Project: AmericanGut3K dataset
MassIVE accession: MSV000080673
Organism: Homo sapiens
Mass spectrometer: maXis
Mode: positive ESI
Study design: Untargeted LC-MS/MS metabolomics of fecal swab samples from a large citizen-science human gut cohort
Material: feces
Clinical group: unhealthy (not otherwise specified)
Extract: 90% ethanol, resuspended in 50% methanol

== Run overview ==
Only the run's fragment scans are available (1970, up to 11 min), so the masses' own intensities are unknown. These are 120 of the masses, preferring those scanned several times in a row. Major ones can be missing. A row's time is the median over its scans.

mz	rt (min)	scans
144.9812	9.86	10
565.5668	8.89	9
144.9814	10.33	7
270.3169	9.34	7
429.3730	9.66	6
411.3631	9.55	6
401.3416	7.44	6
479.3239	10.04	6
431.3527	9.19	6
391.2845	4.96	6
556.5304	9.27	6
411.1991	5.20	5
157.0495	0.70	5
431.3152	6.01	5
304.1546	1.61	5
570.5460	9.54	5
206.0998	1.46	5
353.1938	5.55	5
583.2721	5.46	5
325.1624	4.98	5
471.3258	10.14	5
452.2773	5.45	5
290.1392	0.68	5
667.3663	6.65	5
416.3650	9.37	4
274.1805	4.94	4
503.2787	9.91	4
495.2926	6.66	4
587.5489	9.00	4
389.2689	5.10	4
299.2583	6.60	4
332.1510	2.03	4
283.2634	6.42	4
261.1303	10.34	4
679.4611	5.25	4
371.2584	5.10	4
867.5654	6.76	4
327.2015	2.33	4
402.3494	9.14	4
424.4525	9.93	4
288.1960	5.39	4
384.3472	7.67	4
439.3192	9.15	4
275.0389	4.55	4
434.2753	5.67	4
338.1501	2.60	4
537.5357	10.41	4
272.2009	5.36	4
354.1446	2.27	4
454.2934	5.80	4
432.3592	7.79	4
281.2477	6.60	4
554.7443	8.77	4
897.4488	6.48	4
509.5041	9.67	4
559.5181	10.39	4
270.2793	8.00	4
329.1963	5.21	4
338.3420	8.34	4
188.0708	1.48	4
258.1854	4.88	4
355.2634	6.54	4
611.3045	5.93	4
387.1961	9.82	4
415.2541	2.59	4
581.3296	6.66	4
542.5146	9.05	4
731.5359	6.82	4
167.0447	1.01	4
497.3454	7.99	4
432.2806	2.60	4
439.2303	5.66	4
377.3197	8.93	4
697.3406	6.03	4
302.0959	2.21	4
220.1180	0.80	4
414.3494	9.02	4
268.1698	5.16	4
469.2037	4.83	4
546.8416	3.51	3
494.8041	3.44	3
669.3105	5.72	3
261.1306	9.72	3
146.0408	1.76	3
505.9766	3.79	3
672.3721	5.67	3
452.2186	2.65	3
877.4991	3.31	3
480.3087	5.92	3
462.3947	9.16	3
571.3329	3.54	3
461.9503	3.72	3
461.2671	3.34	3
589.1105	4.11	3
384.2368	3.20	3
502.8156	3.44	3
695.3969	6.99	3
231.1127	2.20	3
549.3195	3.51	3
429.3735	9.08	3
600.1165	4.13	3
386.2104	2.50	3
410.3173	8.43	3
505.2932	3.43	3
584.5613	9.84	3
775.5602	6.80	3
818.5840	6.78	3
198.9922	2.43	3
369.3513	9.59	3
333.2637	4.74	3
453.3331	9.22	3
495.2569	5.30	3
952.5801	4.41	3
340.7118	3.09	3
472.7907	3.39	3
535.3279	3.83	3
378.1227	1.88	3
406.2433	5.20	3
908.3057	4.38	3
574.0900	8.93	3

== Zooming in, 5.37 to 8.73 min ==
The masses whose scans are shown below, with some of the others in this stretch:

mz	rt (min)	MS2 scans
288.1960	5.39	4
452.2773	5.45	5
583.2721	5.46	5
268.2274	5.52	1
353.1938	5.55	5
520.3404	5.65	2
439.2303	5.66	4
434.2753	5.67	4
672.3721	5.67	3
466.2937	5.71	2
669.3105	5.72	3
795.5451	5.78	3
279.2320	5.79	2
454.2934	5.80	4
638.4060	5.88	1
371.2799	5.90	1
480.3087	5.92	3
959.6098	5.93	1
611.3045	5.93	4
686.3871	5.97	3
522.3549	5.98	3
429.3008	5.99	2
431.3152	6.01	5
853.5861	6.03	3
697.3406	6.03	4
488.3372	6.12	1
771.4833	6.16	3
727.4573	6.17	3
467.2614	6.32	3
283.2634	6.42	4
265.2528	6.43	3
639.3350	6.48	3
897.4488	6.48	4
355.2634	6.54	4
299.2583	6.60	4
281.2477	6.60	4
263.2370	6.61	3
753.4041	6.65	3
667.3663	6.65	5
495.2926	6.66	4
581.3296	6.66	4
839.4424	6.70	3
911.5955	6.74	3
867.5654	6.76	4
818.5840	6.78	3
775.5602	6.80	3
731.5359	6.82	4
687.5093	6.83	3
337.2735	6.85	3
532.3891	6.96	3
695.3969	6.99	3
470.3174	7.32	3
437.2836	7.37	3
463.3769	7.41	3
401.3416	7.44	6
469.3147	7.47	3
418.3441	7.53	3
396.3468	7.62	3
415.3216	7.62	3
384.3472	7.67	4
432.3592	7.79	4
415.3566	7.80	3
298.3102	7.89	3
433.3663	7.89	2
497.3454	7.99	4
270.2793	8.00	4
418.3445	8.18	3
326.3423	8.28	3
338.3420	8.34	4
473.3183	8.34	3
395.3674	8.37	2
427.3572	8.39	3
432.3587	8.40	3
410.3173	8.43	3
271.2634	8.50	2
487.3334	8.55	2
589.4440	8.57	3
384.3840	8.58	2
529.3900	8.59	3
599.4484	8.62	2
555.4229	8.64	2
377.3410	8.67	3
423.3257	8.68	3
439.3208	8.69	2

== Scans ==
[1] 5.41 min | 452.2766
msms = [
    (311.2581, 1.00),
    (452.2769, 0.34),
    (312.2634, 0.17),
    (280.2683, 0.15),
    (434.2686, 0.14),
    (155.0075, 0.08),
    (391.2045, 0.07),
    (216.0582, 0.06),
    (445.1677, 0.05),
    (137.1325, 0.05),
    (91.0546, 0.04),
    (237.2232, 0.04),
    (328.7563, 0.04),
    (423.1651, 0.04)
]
[M+H]+ of LPE 16:1, C21H42NO7P (rule-based lipid annotation).
Peak assignments: 91.0546: C7H7+; 137.1325: C10H17+; 452.2769: C21H43NO7P+ precursor

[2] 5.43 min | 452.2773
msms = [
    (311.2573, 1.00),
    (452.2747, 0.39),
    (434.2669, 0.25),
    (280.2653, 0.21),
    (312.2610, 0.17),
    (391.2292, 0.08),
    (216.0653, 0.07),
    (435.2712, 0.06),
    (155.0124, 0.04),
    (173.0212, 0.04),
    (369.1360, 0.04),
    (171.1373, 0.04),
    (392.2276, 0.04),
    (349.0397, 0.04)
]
Fragments are those of a lysophosphatidylethanolamine. Mass fits LPE 16:1, C21H42NO7P, as [M+H]+.
Peak assignments: 171.1373: C10H19O2+; 173.0212: C3H10O6P+; 311.2573: C19H35O3+; 452.2747: C21H43NO7P+ precursor

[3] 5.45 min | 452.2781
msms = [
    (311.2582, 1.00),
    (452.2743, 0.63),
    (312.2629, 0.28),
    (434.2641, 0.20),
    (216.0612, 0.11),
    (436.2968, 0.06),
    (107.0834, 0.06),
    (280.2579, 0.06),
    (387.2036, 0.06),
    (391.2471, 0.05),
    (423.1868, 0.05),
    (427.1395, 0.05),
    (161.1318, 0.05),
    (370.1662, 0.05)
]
lysophosphatidylethanolamine; LPE 16:1; C21H42NO7P; [M+H]+.
Peak assignments: 161.1318: C12H17+; 434.2641: C21H41NO6P+ (H2O lost); 452.2743: C21H43NO7P+ precursor

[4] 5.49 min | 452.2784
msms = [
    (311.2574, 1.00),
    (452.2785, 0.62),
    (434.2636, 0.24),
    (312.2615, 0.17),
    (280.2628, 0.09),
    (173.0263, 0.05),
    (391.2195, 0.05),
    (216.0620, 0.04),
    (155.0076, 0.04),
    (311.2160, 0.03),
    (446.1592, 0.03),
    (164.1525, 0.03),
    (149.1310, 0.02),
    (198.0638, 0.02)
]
lysophosphatidylethanolamine; LPE 16:1; C21H42NO7P; [M+H]+.
Peak assignments: 216.0620: C5H15NO6P+; 280.2628: C18H34NO+; 311.2574: C19H35O3+; 452.2785: C21H43NO7P+ precursor

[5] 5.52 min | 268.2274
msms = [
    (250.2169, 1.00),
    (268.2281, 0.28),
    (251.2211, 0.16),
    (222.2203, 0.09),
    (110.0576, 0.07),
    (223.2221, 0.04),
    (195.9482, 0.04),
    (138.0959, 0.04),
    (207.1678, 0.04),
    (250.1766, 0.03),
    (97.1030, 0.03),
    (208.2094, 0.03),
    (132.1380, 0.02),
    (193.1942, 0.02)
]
Tentative composition C16H30NO2+. Another ion of the same compound would help confirm this.

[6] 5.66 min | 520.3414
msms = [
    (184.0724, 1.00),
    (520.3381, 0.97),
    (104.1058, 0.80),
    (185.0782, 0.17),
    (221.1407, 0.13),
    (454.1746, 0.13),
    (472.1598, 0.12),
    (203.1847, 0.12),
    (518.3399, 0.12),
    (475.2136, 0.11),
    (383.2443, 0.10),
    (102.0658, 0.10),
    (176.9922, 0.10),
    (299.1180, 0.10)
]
Lipid: LPC 18:2 (C26H50NO7P, [M+H]+).
Peak assignments: 104.1058: C5H14NO+; 184.0724: C5H15NO4P+; 520.3381: C26H51NO7P+ precursor

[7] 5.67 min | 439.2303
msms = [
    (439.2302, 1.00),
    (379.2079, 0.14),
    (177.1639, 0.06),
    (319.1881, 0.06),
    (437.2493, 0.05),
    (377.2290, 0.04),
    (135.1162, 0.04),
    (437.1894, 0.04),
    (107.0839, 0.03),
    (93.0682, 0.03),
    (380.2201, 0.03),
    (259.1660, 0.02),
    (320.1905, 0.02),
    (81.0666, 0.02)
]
Likely formula C21H36O8 ([M+Na]+, ion C21H36NaO8+). Confidence 0.92. Likely class: Carboxylic acids and derivatives.
Peak assignments: 135.1162: C10H15+; 177.1639: C13H21+; 259.1660: C15H24NaO2+; 377.2290: C20H34NaO5+ (CH2O3 lost); 379.2079: C19H32NaO6+ (C2H4O2 lost); 439.2302: C21H36NaO8+ precursor

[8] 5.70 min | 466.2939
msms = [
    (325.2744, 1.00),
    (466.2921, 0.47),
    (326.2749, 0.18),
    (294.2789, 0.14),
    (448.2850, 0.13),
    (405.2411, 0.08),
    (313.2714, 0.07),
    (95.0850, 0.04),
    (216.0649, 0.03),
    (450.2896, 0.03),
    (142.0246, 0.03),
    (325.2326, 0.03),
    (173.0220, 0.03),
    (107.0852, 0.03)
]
Level 3: LPE 17:1 | C22H44NO7P | [M+H]+. Double-bond position and branching are not determined.
Peak assignments: 294.2789: C19H36NO+; 466.2921: C22H45NO7P+ precursor

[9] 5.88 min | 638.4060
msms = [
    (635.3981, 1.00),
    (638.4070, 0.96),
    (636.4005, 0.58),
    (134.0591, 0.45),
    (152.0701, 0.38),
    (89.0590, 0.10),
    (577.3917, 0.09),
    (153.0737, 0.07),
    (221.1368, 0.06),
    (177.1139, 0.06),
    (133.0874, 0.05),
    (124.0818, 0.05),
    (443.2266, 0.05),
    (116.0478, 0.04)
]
Fragments with one fitting formula: 152.0701 C8H10NO2+, 134.0591 C8H8NO+, 89.0590 C4H9O2+.

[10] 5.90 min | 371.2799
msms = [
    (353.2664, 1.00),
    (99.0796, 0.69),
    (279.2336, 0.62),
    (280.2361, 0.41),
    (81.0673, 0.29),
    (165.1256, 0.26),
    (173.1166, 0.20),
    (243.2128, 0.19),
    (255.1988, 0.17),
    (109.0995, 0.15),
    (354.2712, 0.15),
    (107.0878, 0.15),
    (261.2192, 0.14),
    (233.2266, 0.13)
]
Tentative composition C21H39O5+.

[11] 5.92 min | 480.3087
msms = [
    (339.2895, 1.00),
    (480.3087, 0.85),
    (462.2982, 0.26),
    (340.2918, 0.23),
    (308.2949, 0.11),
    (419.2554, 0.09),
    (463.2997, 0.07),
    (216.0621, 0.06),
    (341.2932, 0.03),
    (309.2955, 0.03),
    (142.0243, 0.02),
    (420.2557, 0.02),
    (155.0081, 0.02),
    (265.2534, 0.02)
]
Fragments are those of a lysophosphatidylethanolamine. Mass fits LPE 18:1, C23H46NO7P, as [M+H]+.
Peak assignments: 216.0621: C5H15NO6P+; 419.2554: C21H40O6P+ (C2H7NO lost); 480.3087: C23H47NO7P+ precursor

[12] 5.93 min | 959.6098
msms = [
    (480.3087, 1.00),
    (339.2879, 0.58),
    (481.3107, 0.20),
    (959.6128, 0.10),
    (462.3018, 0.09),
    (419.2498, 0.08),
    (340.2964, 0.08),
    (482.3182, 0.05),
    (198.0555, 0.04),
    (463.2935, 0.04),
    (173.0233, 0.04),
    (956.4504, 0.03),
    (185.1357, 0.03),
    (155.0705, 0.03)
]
Comes out with scan 11, and together they fit one molecule, C23H46NO7P, as [M+H]+ there and [2M+H]+ here. So this ion is probably C46H93N2O14P2+.
Peak assignments: 339.2879: C21H39O3+; 419.2498: C16H40N2O8P+; 480.3087: C30H42NO4+; 959.6128: C46H93N2O14P2+ precursor

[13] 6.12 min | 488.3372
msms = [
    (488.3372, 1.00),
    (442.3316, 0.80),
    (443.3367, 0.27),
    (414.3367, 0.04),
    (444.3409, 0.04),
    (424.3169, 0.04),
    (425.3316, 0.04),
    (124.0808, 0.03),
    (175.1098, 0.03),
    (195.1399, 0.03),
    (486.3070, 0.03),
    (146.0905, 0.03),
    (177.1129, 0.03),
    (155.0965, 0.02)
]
Likely formula C29H45NO5 ([M+H]+, ion C29H46NO5+).

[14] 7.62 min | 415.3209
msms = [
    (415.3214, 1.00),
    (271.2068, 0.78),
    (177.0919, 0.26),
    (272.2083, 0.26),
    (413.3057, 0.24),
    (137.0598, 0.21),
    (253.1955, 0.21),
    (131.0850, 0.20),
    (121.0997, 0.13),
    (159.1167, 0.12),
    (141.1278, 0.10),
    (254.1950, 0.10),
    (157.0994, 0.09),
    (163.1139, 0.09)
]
Likely formula C27H42O3 ([M+H]+, ion C27H43O3+).

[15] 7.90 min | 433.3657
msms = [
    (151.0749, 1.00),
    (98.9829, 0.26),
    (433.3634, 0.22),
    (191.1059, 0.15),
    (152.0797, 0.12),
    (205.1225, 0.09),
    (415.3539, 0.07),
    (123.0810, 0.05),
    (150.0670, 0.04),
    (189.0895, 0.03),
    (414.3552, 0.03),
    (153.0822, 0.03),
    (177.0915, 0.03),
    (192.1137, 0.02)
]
Likely formula C28H48O3 ([M+H]+, ion C28H49O3+). Confidence 0.92.
Peak assignments: 151.0749: C9H11O2+; 191.1059: C12H15O2+; 205.1225: C13H17O2+; 433.3634: C28H49O3+ precursor

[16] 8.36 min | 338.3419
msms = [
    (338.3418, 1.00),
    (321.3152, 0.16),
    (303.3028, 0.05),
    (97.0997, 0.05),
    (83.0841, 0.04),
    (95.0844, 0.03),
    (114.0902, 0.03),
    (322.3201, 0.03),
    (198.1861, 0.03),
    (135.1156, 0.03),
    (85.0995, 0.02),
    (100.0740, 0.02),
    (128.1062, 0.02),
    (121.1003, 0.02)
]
The ion is C22H44NO+. A better scan would help confirm this.

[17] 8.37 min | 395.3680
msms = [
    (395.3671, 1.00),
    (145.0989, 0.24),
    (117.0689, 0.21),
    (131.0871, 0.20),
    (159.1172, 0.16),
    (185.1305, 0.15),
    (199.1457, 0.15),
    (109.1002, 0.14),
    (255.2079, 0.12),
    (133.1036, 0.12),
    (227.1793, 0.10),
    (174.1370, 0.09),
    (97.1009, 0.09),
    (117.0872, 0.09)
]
The ion is C29H47+. A better scan would help confirm this.

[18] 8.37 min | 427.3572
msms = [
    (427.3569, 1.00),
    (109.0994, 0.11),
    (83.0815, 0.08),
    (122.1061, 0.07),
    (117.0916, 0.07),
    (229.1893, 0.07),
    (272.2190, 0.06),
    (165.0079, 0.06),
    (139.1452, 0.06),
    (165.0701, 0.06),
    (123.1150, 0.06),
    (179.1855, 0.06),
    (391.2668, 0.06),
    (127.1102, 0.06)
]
Tentative composition C29H47O2+.

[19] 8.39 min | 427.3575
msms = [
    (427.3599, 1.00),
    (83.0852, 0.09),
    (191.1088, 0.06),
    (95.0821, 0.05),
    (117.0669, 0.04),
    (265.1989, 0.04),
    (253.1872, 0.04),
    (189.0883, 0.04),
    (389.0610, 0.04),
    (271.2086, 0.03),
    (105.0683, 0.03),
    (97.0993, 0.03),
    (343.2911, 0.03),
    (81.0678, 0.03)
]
Fragments with one fitting formula: 83.0852 C6H11+.

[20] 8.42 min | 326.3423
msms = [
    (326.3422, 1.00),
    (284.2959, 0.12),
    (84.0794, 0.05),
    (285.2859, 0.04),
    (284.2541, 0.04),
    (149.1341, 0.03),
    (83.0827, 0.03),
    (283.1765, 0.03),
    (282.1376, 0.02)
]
Tentative composition C21H44NO+. A better scan would help confirm this.

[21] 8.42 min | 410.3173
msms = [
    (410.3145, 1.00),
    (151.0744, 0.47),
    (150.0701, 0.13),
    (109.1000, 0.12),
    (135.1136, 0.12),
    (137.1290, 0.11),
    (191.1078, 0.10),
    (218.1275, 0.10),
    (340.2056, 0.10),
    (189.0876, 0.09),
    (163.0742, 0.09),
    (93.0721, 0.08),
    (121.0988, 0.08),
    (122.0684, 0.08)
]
No annotation.

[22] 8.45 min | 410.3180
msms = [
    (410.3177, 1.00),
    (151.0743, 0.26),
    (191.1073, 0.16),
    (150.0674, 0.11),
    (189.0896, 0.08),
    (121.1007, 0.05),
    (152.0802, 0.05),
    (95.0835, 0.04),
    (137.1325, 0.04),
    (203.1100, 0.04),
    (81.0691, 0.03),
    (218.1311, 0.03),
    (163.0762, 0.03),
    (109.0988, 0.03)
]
Fragments with one fitting formula: 137.1325 C10H17+, 121.1007 C9H13+.

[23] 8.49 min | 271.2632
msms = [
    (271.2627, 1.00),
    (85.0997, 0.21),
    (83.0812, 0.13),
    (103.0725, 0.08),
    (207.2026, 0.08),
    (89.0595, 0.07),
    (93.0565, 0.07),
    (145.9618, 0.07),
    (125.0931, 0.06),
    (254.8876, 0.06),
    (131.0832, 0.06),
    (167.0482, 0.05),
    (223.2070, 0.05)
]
Likely formula C17H34O2 ([M+H]+, ion C17H35O2+).

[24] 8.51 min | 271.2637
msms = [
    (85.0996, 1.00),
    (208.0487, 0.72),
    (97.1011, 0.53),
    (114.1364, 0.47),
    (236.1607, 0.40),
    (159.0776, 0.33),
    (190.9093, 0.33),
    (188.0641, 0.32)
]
Tentative composition C17H35O2+. A better scan would help confirm this.

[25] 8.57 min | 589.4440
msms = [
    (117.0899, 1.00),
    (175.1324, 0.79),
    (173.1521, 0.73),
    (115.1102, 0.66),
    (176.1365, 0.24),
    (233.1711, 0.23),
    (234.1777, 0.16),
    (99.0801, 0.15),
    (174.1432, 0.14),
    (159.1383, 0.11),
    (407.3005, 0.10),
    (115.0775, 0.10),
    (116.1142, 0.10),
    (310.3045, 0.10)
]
Tentative composition C36H61O6+. A better scan would help confirm this. Confidence 0.56.
Peak assignments: 99.0801: C6H11O+; 117.0899: C6H13O2+; 159.1383: C9H19O2+; 173.1521: C10H21O2+; 175.1324: C9H19O3+

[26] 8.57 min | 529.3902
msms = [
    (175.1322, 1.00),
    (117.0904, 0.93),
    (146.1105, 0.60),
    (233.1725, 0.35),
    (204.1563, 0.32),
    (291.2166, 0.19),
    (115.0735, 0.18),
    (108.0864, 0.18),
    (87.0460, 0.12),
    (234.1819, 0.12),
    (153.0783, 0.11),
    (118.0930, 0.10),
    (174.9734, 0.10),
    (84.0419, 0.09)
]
Tentative composition C33H53O5+. A better scan would help confirm this.

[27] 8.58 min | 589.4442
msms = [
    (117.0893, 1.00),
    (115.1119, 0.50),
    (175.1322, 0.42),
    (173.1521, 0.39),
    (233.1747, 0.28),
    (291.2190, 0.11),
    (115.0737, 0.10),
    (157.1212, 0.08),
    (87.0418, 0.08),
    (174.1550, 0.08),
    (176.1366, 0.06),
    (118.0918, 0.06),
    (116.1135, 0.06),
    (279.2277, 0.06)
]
Tentative composition C36H61O6+. A better scan would help confirm this. Confidence 0.66.
Peak assignments: 115.1119: C7H15O+; 157.1212: C9H17O2+; 173.1521: C10H21O2+; 175.1322: C9H19O3+; 233.1747: C12H25O4+

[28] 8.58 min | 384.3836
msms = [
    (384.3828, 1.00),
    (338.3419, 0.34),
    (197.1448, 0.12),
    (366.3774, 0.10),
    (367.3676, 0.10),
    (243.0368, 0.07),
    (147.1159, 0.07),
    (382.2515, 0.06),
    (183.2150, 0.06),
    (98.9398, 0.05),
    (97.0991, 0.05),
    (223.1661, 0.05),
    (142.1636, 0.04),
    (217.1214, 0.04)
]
The ion is C24H50NO2+.

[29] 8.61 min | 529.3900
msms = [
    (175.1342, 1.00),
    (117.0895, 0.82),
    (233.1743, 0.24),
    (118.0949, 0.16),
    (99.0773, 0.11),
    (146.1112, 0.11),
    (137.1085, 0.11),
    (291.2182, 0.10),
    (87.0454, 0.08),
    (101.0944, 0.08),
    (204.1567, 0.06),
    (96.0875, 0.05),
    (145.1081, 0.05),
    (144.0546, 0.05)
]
Tentative composition C33H53O5+. A better scan would help confirm this.

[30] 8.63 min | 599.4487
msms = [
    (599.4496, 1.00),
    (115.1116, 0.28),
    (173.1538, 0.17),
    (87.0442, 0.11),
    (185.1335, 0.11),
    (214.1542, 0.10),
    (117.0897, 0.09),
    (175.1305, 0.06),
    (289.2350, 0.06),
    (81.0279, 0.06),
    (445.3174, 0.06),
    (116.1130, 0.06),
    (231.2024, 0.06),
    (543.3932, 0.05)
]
Tentative composition C32H64NaO8+. A better scan would help confirm this.

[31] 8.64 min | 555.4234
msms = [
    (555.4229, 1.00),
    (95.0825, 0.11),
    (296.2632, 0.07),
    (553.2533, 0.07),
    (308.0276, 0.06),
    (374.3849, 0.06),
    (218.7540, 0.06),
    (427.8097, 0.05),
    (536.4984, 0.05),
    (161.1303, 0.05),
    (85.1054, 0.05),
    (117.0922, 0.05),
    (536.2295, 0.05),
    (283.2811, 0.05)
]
The ion is C30H60NaO7+. A better scan would help confirm this.

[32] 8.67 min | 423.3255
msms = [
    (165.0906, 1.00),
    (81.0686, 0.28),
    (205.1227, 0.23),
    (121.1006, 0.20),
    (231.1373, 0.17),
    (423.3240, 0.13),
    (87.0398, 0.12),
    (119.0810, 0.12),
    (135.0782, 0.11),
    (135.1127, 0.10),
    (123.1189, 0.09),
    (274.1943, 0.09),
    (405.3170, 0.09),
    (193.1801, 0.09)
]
The ion is C29H43O2+. Confidence 0.95. Likely class: Prenol lipids.
Peak assignments: 81.0686: C6H9+; 121.1006: C9H13+; 165.0906: C10H13O2+; 231.1373: C15H19O2+; 423.3240: C29H43O2+ precursor

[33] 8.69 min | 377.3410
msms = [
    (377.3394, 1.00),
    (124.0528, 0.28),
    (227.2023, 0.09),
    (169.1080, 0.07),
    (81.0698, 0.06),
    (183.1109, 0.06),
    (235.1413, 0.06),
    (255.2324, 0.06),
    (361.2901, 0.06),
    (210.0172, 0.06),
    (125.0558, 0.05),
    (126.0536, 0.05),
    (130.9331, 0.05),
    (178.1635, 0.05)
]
Tentative composition C25H45O2+. A better scan would help confirm this.

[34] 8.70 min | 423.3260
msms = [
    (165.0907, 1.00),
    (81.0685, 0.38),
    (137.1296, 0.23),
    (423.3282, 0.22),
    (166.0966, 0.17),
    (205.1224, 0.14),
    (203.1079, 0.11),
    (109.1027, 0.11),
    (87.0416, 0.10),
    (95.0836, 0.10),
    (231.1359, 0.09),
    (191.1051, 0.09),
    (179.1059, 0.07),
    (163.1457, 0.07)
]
Tentative composition C29H43O2+. A better scan would help confirm this. Confidence 0.84.
Peak assignments: 165.0907: C10H13O2+; 179.1059: C11H15O2+; 191.1051: C12H15O2+; 205.1224: C13H17O2+; 423.3282: C29H43O2+ precursor

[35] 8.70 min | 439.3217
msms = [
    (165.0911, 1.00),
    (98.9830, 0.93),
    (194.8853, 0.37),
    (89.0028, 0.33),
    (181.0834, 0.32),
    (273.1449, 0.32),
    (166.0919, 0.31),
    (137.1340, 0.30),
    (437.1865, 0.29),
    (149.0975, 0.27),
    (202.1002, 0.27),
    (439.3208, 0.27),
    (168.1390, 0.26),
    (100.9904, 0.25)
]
Not annotated.

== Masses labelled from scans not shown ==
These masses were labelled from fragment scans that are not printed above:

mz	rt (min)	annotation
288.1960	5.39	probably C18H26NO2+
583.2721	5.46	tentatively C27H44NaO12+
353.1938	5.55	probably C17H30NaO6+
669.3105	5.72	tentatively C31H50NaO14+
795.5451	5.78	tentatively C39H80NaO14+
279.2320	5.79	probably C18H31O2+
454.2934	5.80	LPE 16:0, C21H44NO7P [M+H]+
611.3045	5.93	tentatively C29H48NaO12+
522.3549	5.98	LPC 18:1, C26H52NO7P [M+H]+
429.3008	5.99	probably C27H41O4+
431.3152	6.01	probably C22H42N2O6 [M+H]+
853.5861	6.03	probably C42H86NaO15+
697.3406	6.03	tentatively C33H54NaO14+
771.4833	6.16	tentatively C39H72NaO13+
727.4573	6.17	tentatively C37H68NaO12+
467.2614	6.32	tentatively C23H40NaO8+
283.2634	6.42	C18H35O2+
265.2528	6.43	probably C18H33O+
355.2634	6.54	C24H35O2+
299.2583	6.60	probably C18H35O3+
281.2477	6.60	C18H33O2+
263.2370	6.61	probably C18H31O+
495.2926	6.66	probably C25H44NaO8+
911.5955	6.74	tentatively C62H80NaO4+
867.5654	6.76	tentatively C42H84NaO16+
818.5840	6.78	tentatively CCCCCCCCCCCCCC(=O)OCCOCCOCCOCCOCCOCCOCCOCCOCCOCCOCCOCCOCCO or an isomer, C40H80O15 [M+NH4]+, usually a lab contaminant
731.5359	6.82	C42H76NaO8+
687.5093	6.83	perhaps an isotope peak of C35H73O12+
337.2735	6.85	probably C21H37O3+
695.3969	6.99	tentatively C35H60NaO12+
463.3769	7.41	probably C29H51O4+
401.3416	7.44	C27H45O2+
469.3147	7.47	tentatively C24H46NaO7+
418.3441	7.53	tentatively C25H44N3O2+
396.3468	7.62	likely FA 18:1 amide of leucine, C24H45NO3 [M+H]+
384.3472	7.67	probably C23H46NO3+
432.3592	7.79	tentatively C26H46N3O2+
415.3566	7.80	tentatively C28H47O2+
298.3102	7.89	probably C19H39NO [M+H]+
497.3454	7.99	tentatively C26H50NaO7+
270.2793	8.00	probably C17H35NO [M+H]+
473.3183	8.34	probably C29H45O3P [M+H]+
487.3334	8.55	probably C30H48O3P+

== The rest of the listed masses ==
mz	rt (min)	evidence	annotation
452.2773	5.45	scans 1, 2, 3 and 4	LPE 16:1, C21H42NO7P [M+H]+
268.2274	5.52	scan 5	tentatively C16H30NO2+
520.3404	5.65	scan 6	LPC 18:2, C26H50NO7P [M+H]+
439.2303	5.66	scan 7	probably C21H36O8 [M+Na]+
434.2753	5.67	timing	probably [M+NH4]+ of the molecule that gives 439.2303 (C21H36O8)
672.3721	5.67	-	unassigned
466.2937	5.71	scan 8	LPE 17:1, C22H44NO7P [M+H]+
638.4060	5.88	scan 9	unassigned
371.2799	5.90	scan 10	tentatively C21H39O5+
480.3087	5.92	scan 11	LPE 18:1, C23H46NO7P [M+H]+
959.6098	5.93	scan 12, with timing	probably [2M+H]+ of the molecule that gives 480.3087 (LPE 18:1)
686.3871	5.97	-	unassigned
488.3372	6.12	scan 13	probably C29H45NO5 [M+H]+
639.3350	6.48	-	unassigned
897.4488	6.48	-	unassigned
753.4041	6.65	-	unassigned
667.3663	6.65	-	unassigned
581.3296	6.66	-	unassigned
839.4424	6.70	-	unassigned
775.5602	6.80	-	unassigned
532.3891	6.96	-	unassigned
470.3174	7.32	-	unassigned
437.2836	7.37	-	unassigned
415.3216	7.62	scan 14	probably C27H42O3 [M+H]+
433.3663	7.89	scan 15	probably C28H48O3 [M+H]+
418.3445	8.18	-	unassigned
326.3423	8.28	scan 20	tentatively C21H44NO+
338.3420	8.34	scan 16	probably C22H44NO+
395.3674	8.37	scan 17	probably C29H47+
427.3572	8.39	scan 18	tentatively C29H47O2+
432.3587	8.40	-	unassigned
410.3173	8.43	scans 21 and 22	unassigned
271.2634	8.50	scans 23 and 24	probably C17H34O2 [M+H]+
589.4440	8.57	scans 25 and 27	tentatively C36H61O6+
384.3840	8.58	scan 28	probably C24H50NO2+
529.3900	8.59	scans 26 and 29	tentatively C33H53O5+
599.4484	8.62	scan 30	tentatively C32H64NaO8+
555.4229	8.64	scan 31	probably C30H60NaO7+
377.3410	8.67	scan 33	tentatively C25H45O2+
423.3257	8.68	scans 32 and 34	C29H43O2+
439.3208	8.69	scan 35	unassigned

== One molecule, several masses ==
- At 5.66 min, 2 masses probably come from one molecule, C21H36O8: 439.2303 [M+Na]+ and 434.2753 [M+NH4]+.
- At 5.92 min, 2 masses probably come from one molecule, LPE 18:1 (C23H46NO7P): 480.3087 [M+H]+ and 959.6098 [2M+H]+.